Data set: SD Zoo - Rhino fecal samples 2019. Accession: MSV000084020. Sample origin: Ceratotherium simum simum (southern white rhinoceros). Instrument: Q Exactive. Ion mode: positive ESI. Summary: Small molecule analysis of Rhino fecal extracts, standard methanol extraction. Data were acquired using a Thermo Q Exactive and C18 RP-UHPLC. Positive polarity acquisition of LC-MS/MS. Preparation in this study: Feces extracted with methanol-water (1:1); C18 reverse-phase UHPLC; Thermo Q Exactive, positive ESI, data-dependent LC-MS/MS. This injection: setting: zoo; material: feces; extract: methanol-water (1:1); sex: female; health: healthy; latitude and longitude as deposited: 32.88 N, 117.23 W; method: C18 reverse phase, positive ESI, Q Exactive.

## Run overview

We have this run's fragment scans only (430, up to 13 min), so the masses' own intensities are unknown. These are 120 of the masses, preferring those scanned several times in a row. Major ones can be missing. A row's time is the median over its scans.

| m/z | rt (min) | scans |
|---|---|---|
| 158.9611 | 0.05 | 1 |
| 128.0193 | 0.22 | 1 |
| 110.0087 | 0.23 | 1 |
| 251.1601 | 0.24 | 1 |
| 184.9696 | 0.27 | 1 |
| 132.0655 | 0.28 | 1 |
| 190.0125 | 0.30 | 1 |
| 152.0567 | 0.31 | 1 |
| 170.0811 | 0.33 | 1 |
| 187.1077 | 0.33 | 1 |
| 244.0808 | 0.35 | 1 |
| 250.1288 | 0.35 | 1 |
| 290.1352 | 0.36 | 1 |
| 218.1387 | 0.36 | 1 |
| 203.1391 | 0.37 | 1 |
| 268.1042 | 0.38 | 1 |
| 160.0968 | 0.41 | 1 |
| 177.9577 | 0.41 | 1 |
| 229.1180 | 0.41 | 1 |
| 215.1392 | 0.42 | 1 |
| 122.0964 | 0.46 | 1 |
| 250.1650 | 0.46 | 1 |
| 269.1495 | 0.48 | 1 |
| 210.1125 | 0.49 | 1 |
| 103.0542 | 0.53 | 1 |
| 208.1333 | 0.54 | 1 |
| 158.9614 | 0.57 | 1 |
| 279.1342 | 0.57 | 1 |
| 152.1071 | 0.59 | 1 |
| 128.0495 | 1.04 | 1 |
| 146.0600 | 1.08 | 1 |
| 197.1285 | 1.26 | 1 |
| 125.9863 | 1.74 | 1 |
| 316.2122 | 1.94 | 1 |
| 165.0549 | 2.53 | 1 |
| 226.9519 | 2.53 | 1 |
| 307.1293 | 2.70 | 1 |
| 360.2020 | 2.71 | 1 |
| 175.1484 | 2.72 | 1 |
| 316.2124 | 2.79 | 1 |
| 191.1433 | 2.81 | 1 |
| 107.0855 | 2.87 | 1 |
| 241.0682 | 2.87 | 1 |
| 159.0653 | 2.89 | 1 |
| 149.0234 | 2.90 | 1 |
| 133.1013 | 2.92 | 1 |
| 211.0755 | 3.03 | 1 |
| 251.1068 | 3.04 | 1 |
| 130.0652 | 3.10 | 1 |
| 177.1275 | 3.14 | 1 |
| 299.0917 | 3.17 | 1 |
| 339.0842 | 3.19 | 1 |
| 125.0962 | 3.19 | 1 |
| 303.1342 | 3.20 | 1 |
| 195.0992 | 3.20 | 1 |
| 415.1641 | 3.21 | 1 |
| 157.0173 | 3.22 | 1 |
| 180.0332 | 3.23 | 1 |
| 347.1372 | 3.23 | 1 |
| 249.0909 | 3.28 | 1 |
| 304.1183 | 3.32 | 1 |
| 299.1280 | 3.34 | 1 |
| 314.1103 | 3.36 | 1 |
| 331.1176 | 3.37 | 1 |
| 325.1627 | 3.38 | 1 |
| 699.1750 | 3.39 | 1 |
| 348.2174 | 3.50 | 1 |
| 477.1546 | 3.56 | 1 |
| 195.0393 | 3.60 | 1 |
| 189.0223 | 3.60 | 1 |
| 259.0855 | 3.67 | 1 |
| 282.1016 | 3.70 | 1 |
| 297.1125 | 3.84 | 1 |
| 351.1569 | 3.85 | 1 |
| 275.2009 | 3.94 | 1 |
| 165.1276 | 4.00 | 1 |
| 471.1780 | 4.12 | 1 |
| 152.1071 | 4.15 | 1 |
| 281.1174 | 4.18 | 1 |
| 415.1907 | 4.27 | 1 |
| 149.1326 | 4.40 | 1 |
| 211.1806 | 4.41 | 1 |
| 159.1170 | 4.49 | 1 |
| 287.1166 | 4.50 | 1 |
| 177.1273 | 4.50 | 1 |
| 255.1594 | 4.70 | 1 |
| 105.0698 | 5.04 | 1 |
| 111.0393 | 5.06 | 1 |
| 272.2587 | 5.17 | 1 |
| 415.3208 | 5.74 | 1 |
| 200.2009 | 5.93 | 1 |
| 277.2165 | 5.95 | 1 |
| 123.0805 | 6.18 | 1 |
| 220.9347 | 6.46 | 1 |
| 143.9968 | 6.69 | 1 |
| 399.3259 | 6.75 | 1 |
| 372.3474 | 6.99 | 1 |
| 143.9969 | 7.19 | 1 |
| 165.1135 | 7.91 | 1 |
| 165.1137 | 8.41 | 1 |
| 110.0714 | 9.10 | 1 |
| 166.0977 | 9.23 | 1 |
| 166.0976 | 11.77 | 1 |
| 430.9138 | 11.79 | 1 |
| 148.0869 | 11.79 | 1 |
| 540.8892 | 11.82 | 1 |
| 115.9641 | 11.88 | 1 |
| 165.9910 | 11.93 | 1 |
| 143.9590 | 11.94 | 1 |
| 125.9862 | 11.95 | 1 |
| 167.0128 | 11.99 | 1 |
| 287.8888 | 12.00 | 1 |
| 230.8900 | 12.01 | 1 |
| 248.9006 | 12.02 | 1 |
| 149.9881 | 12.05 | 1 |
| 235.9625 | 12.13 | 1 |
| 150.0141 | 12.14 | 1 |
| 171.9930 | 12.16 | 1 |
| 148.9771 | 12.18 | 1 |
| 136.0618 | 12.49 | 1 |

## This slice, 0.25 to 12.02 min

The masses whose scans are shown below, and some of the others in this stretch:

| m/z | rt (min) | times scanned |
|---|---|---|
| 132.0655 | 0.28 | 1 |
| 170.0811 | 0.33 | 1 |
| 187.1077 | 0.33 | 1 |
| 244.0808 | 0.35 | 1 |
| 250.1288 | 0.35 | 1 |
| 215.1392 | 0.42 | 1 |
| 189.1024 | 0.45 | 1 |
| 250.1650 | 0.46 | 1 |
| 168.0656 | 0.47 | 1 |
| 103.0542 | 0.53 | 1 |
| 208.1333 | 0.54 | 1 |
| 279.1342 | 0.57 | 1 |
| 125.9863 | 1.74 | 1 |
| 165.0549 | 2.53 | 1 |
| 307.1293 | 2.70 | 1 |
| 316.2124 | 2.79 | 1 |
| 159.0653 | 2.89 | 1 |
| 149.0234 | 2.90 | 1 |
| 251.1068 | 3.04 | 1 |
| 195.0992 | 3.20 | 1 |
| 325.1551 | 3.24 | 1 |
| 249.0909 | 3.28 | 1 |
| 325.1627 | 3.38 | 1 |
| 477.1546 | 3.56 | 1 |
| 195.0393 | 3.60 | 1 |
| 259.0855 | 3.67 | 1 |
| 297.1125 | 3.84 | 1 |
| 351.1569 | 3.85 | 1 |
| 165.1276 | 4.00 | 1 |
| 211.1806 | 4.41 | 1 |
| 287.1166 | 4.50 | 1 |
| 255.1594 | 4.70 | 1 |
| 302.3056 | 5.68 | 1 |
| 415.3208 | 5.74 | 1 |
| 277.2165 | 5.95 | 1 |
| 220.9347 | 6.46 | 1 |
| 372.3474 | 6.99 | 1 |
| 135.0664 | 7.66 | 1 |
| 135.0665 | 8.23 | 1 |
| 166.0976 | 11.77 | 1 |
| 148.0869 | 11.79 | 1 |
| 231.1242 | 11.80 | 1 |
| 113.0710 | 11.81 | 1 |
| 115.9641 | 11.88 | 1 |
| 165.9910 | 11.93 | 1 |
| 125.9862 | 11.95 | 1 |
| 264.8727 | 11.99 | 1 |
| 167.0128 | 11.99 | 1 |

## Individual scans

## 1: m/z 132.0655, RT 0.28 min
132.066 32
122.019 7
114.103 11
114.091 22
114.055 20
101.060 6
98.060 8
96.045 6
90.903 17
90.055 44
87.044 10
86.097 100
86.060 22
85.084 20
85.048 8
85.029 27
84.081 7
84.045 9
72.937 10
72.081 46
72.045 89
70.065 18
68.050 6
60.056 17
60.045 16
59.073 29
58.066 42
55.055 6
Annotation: Ion formula C5H10NO3+; adduct and structure open. Estimated probability 0.97.
Annotated peaks:
  55.055 C4H7+ (CH3NO3 lost)
  58.066 C3H8N+ (C2H2O3 lost)
  60.045 C2H6NO+ (C3H4O2 lost)
  68.050 C4H6N+ (CH2O2 + H2O lost)
  70.065 C4H8N+ (CH2O3 lost)
  72.045 C3H6NO+ (C2H4O2 lost)
  84.045 C4H6NO+ (CH4O2 lost)
  85.029 C4H5O2+ (CH5NO lost)
  86.060 C4H8NO+ (CH2O2 lost)
  87.044 C4H7O2+ (CH3NO lost)
  90.055 C3H8NO2+ (C2H2O lost)
  96.045 C5H6NO+ (2 H2O lost)
  114.055 C5H8NO2+ (H2O lost)
  132.066 C5H10NO3+ (precursor)

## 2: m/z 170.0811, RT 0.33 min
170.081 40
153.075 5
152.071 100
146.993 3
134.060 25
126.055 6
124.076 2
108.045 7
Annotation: Likely pyridoxine, Cc1ncc(CO)c(CO)c1O (C8H11NO3, [M+H]+). Estimated probability 0.80. Class: Pyridines and derivatives.
Annotated peaks:
  108.045 C6H6NO+ (C2H6O2 lost)
  126.055 C6H8NO2+ (C2H4O lost)
  134.060 C8H8NO+ (2 H2O lost)
  152.071 C8H10NO2+ (H2O lost)
  170.081 C8H12NO3+ (precursor)
Candidates for C8H11NO3 [M+H]+, with the chance of each:
  pyridoxine, Cc1ncc(CO)c(CO)c1O 80%
  not listed 20%

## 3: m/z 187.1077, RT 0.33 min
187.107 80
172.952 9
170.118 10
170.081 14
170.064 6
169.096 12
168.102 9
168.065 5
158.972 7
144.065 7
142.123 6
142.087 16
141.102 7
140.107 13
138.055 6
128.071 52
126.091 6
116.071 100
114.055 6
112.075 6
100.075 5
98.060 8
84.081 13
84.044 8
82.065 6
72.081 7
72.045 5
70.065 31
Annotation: Comes out with scan 2, and together they fit one molecule, C8H11NO3, as [M+H]+ there and [M+NH4]+ here. The ion is then C8H15N2O3+.
Annotated peaks:
  70.065 C4H8N+
  72.045 C3H6NO+
  72.081 C4H10N+
  82.065 C5H8N+
  84.044 C4H6NO+
  84.081 C5H10N+
  98.060 C5H8NO+ (C3H7NO2 lost)
  100.075 C5H10NO+ (C3H5NO2 lost)
  112.075 C6H10NO+ (C2H5NO2 lost)
  114.055 C5H8NO2+ (C3H7NO lost)
  116.071 C5H10NO2+ (C3H5NO lost)
  126.091 C7H12NO+ (CH3NO2 lost)
  128.071 C6H10NO2+ (C2H5NO lost)
  138.055 C7H8NO2+
  141.102 C7H13N2O+ (CH2O2 lost)
  142.087 C7H12NO2+ (CH3NO lost)
  144.065 C6H10NO3+ (C2H5N lost)
  169.096 C8H13N2O2+ (H2O lost)
  170.081 C8H12NO3+ (NH3 lost)
  187.107 C8H15N2O3+ (precursor)
Candidates for C8H14N2O3 [M+H]+, with the chance of each:
  Alanyl-proline, CC(N)C(=O)N1CCCC1C(=O)O 27%
  not listed 73%

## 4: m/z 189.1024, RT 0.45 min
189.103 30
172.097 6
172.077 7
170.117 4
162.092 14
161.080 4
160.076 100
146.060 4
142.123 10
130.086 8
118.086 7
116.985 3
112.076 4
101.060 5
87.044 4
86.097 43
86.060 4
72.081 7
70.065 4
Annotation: Likely formula C11H12N2O ([M+H]+, ion C11H13N2O+). Estimated probability 0.89.
Annotated peaks:
  70.065 C4H8N+
  86.060 C4H8NO+
  112.076 C6H10NO+ (C5H3N lost)
  160.076 C10H10NO+ (CH3N lost)
  162.092 C10H12NO+ (HCN lost)
  172.077 C11H10NO+ (NH3 lost)
  189.103 C11H13N2O+ (precursor)
Candidates for C11H12N2O [M+H]+, with the chance of each:
  5-Hydroxytryptoline, Oc1ccc2[nH]c3c(c2c1)CCNC3 21%
  not listed 79%

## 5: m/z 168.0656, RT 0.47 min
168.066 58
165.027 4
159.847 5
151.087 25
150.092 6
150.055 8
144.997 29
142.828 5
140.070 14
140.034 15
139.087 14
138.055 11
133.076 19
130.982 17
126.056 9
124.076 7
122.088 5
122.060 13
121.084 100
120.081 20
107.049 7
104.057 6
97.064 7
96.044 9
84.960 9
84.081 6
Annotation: Tentative composition C8H10NO3+. Some main peaks are unassigned, so the spectrum may be mixed.

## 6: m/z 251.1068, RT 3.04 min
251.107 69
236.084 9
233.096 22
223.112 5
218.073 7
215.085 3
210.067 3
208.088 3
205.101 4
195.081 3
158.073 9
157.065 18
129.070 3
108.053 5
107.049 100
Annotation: Ion formula C17H15O2+; adduct and structure open. Estimated probability 0.99.
Annotated peaks:
  107.049 C7H7O+
  157.065 C11H9O+ (C6H6O lost)
  223.112 C16H15O+ (CO lost)
  233.096 C17H13O+ (H2O lost)
  251.107 C17H15O2+ (precursor)

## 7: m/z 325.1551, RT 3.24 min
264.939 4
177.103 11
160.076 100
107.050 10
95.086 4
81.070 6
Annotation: [M+H]+ of C19H20N2O3; best candidate, uncertain: O=C(CCc1ccc(O)cc1)NCCc1c[nH]c2ccc(O)cc12. Estimated probability 0.67. Class: Indoles and derivatives.
Annotated peaks:
  81.070 C6H9+
  107.050 C7H7O+
  160.076 C10H10NO+
  177.103 C10H13N2O+
Candidates for C19H20N2O3 [M+H]+, with the chance of each:
  O=C(CCc1ccc(O)cc1)NCCc1c[nH]c2ccc(O)cc12 67%
  not listed 33%

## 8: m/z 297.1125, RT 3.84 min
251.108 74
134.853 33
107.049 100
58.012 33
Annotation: Tentative composition C18H17O4+.

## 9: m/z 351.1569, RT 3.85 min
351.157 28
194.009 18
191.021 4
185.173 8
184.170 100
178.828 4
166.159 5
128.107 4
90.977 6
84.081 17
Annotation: Likely formula C18H26N2OS2 ([M+H]+, ion C18H27N2OS2+). Estimated probability 0.91. Class: Benzothiazoles.
Annotated peaks:
  84.081 C5H10N+
  128.107 C7H14NO+
  166.159 C11H20N+
  184.170 C11H22NO+
  194.009 C9H8NS2+
  351.157 C18H27N2OS2+ (precursor)
Candidates for C18H26N2OS2 [M+H]+, with the chance of each:
  CC1(C)CC(O)CC(C)(C)N1CCSc1nc2ccccc2s1 (in silico) 21%
  not listed 79%

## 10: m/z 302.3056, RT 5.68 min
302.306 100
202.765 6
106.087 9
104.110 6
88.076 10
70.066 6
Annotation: Ion formula C18H40NO2+; adduct and structure open. Estimated probability 1.00.
Annotated peaks:
  70.066 C4H8N+
  88.076 C4H10NO+
  106.087 C4H12NO2+
  302.306 C18H40NO2+ (precursor)

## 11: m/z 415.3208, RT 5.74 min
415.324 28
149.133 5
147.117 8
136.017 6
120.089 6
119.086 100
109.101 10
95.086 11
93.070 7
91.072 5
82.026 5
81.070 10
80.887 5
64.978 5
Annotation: Ion formula C27H43O3+; adduct and structure open. Estimated probability 1.00.
Annotated peaks:
  81.070 C6H9+
  93.070 C7H9+
  95.086 C7H11+
  109.101 C8H13+
  119.086 C9H11+
  147.117 C11H15+
  149.133 C11H17+
  415.324 C27H43O3+ (precursor)

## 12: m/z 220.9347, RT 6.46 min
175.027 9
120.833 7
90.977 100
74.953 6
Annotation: Reads as inorganic or metal-containing ion. Estimated probability 0.65.

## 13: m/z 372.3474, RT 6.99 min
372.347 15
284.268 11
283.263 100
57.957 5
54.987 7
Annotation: Ion formula C22H46NO3+; adduct and structure open. Estimated probability 0.95.
Annotated peaks:
  283.263 C18H35O2+ (C4H11NO lost)
  372.347 C22H46NO3+ (precursor)

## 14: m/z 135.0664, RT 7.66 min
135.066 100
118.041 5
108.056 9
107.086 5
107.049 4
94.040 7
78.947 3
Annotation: Ion formula C6H7N4+; adduct and structure open. Estimated probability 1.00.
Annotated peaks:
  94.040 C4H4N3+ (C2H3N lost)
  108.056 C5H6N3+ (HCN lost)
  118.041 C6H4N3+ (NH3 lost)
  135.066 C6H7N4+ (precursor)

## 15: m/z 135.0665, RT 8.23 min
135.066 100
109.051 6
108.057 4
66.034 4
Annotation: Likely formula C6H6N4 ([M+H]+, ion C6H7N4+). Estimated probability 0.92.
Annotated peaks:
  66.034 C4H4N+ (C2H3N3 lost)
  108.057 C5H6N3+ (HCN lost)
  109.051 C4H5N4+ (C2H2 lost)
  135.066 C6H7N4+ (precursor)
Candidates for C6H6N4 [M+H]+, with the chance of each:
  2-(1H-imidazol-2-yl)-1H-imidazole, c1c[nH]c(-c2ncc[nH]2)n1 12%
  6-methyl-7H-pyrrolo[2,3-e][1,2,4]triazine, CC1=Nc2ncnnc2C1 5%
  5-methyl-[1,2,4]triazolo[1,5-a]pyrimidine, Cc1ccn2ncnc2n1 3%
  not listed 80%

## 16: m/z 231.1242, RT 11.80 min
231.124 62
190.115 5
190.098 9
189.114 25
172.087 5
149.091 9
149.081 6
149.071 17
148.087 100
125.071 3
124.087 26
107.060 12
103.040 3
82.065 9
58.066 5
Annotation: Likely formula C12H14N4O ([M+H]+, ion C12H15N4O+). Estimated probability 0.96.
Annotated peaks:
  58.066 C3H8N+
  82.065 C5H8N+
  107.060 C6H7N2+
  124.087 C6H10N3+
  148.087 C8H10N3+ (C4H5NO lost)
  149.071 C8H9N2O+ (C4H6N2 lost)
  172.087 C10H10N3+ (C2H5NO lost)
  189.114 C10H13N4+ (C2H2O lost)
  190.098 C10H12N3O+ (C2H3N lost)
  231.124 C12H15N4O+ (precursor)

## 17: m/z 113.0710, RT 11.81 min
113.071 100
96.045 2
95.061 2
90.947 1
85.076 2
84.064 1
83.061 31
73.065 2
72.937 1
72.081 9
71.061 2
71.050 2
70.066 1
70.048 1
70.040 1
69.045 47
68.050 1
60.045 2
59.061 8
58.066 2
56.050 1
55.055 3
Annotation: Likely formula C5H8N2O ([M+H]+, ion C5H9N2O+). Estimated probability 0.88.
Annotated peaks:
  55.055 C4H7+ (CH2N2O lost)
  59.061 C2H7N2+ (C3H2O lost)
  69.045 C3H5N2+ (C2H4O lost)
  71.061 C3H7N2+ (C2H2O lost)
  83.061 C4H7N2+ (CH2O lost)
  113.071 C5H9N2O+ (precursor)
Candidates for C5H8N2O [M+H]+, with the chance of each:
  OCCn1ccnc1 17%
  not listed 83%

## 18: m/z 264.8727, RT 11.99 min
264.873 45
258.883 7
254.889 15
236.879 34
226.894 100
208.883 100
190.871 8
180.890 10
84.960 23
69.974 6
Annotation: Reads as inorganic or metal-containing ion. Estimated probability 0.80.

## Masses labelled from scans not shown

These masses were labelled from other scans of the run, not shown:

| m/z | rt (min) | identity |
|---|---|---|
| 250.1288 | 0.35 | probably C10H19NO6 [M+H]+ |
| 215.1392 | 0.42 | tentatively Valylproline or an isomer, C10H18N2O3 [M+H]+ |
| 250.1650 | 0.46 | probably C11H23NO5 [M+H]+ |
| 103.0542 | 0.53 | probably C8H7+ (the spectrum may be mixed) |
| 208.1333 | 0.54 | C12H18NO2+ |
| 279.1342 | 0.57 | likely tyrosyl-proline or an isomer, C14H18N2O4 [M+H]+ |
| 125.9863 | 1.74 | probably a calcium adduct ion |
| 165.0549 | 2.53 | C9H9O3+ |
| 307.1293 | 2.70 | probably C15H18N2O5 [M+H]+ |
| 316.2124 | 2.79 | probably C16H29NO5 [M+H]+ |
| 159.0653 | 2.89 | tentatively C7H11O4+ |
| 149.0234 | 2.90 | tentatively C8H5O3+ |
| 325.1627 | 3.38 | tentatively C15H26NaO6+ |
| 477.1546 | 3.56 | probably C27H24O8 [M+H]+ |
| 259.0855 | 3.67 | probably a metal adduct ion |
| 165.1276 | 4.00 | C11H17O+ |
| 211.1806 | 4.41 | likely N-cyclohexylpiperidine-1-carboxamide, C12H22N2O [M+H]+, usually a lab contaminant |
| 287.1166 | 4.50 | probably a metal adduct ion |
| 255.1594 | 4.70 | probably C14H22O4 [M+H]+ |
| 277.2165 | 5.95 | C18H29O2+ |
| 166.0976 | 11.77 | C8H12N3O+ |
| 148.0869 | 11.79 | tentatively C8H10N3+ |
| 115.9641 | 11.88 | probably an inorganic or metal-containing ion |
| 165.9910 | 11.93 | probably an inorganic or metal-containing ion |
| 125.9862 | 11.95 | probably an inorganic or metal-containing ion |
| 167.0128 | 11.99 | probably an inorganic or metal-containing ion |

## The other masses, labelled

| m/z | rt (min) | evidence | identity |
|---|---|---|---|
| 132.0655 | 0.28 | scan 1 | C5H10NO3+ |
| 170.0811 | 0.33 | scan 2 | likely pyridoxine, C8H11NO3 [M+H]+ |
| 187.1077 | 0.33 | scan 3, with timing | probably [M+NH4]+ of the molecule that gives 170.0811 (likely pyridoxine) |
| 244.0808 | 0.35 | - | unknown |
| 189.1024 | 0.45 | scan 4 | probably C11H12N2O [M+H]+ |
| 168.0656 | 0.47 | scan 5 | tentatively C8H10NO3+ (the spectrum may be mixed) |
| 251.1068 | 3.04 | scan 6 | C17H15O2+ |
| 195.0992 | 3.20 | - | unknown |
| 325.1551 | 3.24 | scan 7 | tentatively O=C(CCc1ccc(O)cc1)NCCc1c[nH]c2ccc(O)cc12, C19H20N2O3 [M+H]+ |
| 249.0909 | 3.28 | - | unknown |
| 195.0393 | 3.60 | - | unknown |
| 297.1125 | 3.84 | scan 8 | tentatively C18H17O4+ |
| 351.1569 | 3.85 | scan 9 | probably C18H26N2OS2 [M+H]+ |
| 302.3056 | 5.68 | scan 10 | C18H40NO2+ |
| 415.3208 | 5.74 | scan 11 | C27H43O3+ |
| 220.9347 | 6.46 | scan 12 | probably an inorganic or metal-containing ion |
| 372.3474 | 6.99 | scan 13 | C22H46NO3+ |
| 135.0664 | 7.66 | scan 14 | C6H7N4+ |
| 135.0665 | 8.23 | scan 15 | probably C6H6N4 [M+H]+ |
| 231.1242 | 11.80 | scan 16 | probably C12H14N4O [M+H]+ |
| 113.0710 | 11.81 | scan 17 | probably C5H8N2O [M+H]+ |
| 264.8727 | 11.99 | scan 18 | probably an inorganic or metal-containing ion |

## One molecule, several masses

- At 0.33 min, 2 masses probably come from one molecule, likely pyridoxine (C8H11NO3): 170.0811 [M+H]+ and 187.1077 [M+NH4]+.